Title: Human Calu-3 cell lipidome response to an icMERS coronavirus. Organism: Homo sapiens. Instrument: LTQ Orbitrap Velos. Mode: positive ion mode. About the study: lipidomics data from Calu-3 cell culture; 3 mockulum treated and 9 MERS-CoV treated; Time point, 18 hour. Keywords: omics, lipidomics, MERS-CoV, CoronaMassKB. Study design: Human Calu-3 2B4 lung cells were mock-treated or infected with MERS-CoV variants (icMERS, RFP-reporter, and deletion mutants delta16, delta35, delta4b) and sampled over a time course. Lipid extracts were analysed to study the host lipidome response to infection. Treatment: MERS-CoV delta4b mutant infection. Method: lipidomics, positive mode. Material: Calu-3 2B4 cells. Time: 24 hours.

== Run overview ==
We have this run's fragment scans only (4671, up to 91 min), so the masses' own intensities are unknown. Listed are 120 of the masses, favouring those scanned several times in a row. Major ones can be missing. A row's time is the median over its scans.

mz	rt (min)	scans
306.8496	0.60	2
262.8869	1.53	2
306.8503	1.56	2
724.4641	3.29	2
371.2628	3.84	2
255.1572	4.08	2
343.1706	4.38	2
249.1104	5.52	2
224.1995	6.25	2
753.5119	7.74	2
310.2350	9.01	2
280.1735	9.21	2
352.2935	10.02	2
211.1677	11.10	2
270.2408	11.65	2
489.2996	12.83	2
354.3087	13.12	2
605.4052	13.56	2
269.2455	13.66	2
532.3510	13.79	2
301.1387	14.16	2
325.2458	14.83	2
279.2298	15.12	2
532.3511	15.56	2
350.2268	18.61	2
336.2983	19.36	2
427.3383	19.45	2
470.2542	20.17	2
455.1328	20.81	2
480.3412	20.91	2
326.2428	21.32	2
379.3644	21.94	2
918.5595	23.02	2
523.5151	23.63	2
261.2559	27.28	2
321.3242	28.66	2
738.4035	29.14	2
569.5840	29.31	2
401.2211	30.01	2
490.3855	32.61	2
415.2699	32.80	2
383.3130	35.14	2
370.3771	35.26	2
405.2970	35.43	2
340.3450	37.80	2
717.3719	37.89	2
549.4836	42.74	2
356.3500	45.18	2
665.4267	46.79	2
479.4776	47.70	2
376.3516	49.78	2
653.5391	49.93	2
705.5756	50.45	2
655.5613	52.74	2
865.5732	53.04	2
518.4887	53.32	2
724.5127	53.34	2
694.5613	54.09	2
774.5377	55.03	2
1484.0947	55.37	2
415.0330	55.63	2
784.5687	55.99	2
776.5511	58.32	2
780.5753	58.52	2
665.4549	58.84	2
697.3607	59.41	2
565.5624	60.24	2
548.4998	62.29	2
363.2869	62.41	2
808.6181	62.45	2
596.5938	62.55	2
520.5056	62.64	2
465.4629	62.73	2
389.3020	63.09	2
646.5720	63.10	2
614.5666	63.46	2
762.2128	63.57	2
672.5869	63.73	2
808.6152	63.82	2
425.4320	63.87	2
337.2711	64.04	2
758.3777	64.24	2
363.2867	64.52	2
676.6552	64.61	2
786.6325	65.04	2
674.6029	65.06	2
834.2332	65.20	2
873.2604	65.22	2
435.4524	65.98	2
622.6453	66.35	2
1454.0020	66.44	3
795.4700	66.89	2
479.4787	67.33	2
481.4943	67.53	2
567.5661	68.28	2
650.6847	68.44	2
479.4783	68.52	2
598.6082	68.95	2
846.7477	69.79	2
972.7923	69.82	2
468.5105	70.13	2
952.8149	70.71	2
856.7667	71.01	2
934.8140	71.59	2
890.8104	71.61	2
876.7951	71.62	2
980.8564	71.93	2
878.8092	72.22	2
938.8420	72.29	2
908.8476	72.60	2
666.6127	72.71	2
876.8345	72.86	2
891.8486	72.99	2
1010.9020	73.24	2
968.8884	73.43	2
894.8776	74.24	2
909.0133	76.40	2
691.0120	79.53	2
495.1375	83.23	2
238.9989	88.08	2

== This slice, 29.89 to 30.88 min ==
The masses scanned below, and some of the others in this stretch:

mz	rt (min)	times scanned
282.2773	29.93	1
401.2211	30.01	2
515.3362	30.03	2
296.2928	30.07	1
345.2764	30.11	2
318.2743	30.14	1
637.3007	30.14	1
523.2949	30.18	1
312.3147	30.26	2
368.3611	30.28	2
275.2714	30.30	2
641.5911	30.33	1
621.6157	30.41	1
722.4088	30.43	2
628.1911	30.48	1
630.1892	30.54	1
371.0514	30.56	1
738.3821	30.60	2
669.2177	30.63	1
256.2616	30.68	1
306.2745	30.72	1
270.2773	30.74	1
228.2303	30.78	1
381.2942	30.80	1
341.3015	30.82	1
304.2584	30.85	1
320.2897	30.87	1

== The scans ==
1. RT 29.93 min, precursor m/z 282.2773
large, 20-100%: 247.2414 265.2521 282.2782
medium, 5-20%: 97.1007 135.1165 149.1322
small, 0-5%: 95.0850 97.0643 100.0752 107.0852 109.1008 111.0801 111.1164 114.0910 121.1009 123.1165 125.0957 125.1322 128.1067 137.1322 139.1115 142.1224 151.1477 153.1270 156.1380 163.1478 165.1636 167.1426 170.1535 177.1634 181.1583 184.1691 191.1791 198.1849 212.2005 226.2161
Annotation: A weak lead: FA 18:1 amide, C18H35NO, [M+H]+. Estimated probability 0.61.

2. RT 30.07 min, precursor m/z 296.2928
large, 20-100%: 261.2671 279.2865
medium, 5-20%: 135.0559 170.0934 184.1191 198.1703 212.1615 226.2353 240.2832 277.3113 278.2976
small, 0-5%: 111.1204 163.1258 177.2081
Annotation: The ion is C19H38NO+. A better scan would help confirm this. Much of the strong signal is not assigned to this ion.

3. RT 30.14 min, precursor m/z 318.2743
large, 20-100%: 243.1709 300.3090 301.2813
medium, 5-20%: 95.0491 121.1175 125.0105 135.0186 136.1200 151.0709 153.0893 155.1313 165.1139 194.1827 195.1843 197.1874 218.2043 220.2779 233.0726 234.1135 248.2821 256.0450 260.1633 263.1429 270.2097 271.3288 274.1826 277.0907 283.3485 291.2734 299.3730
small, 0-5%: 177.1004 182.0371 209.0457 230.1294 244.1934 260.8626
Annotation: Ion formula probably C19H37NNaO+. This ion alone may not settle the call. Much of the strong signal is not assigned to this ion.

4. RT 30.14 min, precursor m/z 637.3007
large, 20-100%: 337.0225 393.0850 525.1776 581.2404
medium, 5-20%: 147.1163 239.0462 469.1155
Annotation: Ion formula probably C33H51O8P2+. Estimated probability 0.58.
Ranked candidates for C33H50O8P2 [M+H]+: 28% CC(C)(C)c1ccc(OP2(=O)OCC3(CO2)COP(=O)(Oc2ccc(C(C)(C)C)cc2C(C)(C)C)OC3)c(C(C)(C)C)c1; 72% none of these

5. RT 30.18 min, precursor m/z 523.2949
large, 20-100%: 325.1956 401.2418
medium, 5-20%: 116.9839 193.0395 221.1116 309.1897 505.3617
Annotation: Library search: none. Candidate ion formulas, none certain: C25H44N2NaO8+ 0.27.

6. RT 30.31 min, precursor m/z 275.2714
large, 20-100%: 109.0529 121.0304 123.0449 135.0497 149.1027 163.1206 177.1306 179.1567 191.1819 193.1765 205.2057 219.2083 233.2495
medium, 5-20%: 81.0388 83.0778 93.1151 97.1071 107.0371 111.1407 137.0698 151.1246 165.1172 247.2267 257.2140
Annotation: The ion is C20H35+. A better scan would help confirm this. Much of the strong signal is not assigned to this ion.

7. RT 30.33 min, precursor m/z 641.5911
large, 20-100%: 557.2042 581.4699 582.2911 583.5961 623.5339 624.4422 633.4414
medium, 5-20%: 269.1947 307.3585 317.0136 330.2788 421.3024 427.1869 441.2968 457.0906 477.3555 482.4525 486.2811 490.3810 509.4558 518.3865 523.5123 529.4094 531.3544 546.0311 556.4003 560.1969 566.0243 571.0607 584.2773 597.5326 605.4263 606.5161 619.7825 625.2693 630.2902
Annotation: The ion is C40H78N2NaO2+. This ion alone may not settle the call.

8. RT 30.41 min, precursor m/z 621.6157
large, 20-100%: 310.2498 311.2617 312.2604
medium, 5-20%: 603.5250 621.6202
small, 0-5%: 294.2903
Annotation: Ion formula probably C40H79N2O2+. What was isolated is the M+2 isotope of that ion.

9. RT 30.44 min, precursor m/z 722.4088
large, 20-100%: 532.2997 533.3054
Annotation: [M+Na]+ of C42H57N3O6; best candidate, uncertain: Antioxidant TH-1790, Cc1cc(C(C)(C)C)c(O)c(C)c1Cn1c(=O)n(Cc2c(C)cc(C(C)(C)C)c(O)c2C)c(=O)n(Cc2c(C)cc(C(C)(C)C)c(O)c2C)c1=O. Estimated probability 0.53. Class: Benzene and substituted derivatives. A better scan would help confirm this.
Ranked candidates for C42H57N3O6 [M+Na]+: 53% Antioxidant TH-1790, Cc1cc(C(C)(C)C)c(O)c(C)c1Cn1c(=O)n(Cc2c(C)cc(C(C)(C)C)c(O)c2C)c(=O)n(Cc2c(C)cc(C(C)(C)C)c(O)c2C)c1=O; 3% CCc1cc(Cn2c(=O)n(Cc3cc(CC)c(O)c(C(C)(C)C)c3)c(=O)n(Cc3cc(CC)c(O)c(C(C)(C)C)c3)c2=O)cc(C(C)(C)C)c1O; 3% CC(C)c1cc(Cn2c(=O)n(Cc3cc(C(C)C)c(O)c(C(C)C)c3)c(=O)n(Cc3cc(C(C)C)c(O)c(C(C)C)c3)c2=O)cc(C(C)C)c1O; 41% none of these

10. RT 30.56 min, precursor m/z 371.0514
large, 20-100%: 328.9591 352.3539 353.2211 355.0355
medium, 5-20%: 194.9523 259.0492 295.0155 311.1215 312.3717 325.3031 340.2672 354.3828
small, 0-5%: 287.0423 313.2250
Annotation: Reads as metal adduct ion. A better scan would help confirm this. Estimated probability 0.76.

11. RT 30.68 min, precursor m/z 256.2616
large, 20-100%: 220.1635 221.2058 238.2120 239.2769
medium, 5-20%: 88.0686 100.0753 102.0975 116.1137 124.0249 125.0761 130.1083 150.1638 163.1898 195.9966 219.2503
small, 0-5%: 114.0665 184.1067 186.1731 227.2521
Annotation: Ion formula probably C16H34NO+. Much of the strong signal is not assigned to this ion.

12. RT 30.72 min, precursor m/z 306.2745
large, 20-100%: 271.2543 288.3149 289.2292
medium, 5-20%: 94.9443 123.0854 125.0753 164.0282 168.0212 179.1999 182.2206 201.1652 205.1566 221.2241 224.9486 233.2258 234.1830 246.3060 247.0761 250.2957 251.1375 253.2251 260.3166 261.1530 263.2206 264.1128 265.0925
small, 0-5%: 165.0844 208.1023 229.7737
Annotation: Ion formula probably C18H37NNaO+. This ion alone may not settle the call. Much of the strong signal is not assigned to this ion.

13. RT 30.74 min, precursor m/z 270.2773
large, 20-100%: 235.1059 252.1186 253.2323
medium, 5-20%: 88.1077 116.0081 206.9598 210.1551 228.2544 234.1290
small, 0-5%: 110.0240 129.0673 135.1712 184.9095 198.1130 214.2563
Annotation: Ion formula probably C17H36NO+. A better scan would help confirm this. Much of the strong signal is not assigned to this ion.

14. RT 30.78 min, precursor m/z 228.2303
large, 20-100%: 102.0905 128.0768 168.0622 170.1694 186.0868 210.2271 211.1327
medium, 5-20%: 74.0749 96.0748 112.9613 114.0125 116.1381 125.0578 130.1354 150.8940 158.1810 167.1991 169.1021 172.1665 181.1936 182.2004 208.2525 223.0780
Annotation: Ion formula probably C14H30NO+. A better scan would help confirm this. Much of the strong signal is not assigned to this ion.

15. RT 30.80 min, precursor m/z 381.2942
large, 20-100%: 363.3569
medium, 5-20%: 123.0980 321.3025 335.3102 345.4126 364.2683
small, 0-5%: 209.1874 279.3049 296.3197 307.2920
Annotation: Ion formula probably C21H42NaO4+. This ion alone may not settle the call.

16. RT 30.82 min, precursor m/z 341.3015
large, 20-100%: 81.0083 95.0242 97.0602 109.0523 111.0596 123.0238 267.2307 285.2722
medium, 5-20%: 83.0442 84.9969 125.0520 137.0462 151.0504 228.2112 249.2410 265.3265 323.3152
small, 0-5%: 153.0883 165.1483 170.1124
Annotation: Ion formula probably C21H41O3+. A better scan would help confirm this. Much of the strong signal is not assigned to this ion.

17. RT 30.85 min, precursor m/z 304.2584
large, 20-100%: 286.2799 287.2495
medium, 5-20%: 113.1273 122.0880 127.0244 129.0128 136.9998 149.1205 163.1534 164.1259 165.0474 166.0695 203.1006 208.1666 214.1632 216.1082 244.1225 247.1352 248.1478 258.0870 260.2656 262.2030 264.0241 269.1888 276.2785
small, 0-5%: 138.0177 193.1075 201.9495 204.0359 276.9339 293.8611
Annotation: The ion is C18H35NNaO+. This ion alone may not settle the call. Much of the strong signal is not assigned to this ion.

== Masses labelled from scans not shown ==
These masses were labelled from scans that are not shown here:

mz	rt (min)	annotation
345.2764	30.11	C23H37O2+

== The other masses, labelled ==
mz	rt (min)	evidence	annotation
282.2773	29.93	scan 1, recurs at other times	tentatively FA 18:1 amide, C18H35NO [M+H]+, usually a lab contaminant (perhaps background, or a peak's tail)
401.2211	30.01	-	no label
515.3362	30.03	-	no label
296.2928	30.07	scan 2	probably C19H38NO+ (the spectrum may be mixed)
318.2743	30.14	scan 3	tentatively C19H37NNaO+ (the spectrum may be mixed)
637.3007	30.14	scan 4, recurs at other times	tentatively C33H51O8P2+ (perhaps background, or a peak's tail)
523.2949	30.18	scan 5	no label
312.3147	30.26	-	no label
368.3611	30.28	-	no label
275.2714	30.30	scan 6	probably C20H35+ (the spectrum may be mixed)
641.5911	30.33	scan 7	probably C40H78N2NaO2+
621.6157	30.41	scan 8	perhaps an isotope peak of C40H79N2O2+
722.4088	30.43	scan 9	tentatively Antioxidant TH-1790, C42H57N3O6 [M+Na]+, usually a lab contaminant
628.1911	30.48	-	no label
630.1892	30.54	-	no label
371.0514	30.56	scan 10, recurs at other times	probably a metal adduct ion (perhaps background, or a peak's tail)
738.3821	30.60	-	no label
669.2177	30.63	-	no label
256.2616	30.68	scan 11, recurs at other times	tentatively C16H34NO+ (the spectrum may be mixed) (perhaps background, or a peak's tail)
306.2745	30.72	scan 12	tentatively C18H37NNaO+ (the spectrum may be mixed)
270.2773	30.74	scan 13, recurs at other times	tentatively C17H36NO+ (the spectrum may be mixed) (perhaps background, or a peak's tail)
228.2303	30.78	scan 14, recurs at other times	tentatively C14H30NO+ (the spectrum may be mixed) (perhaps background, or a peak's tail)
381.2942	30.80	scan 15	tentatively C21H42NaO4+
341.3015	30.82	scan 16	tentatively C21H41O3+ (the spectrum may be mixed)
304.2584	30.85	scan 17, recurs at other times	probably C18H35NNaO+ (the spectrum may be mixed) (perhaps background, or a peak's tail)
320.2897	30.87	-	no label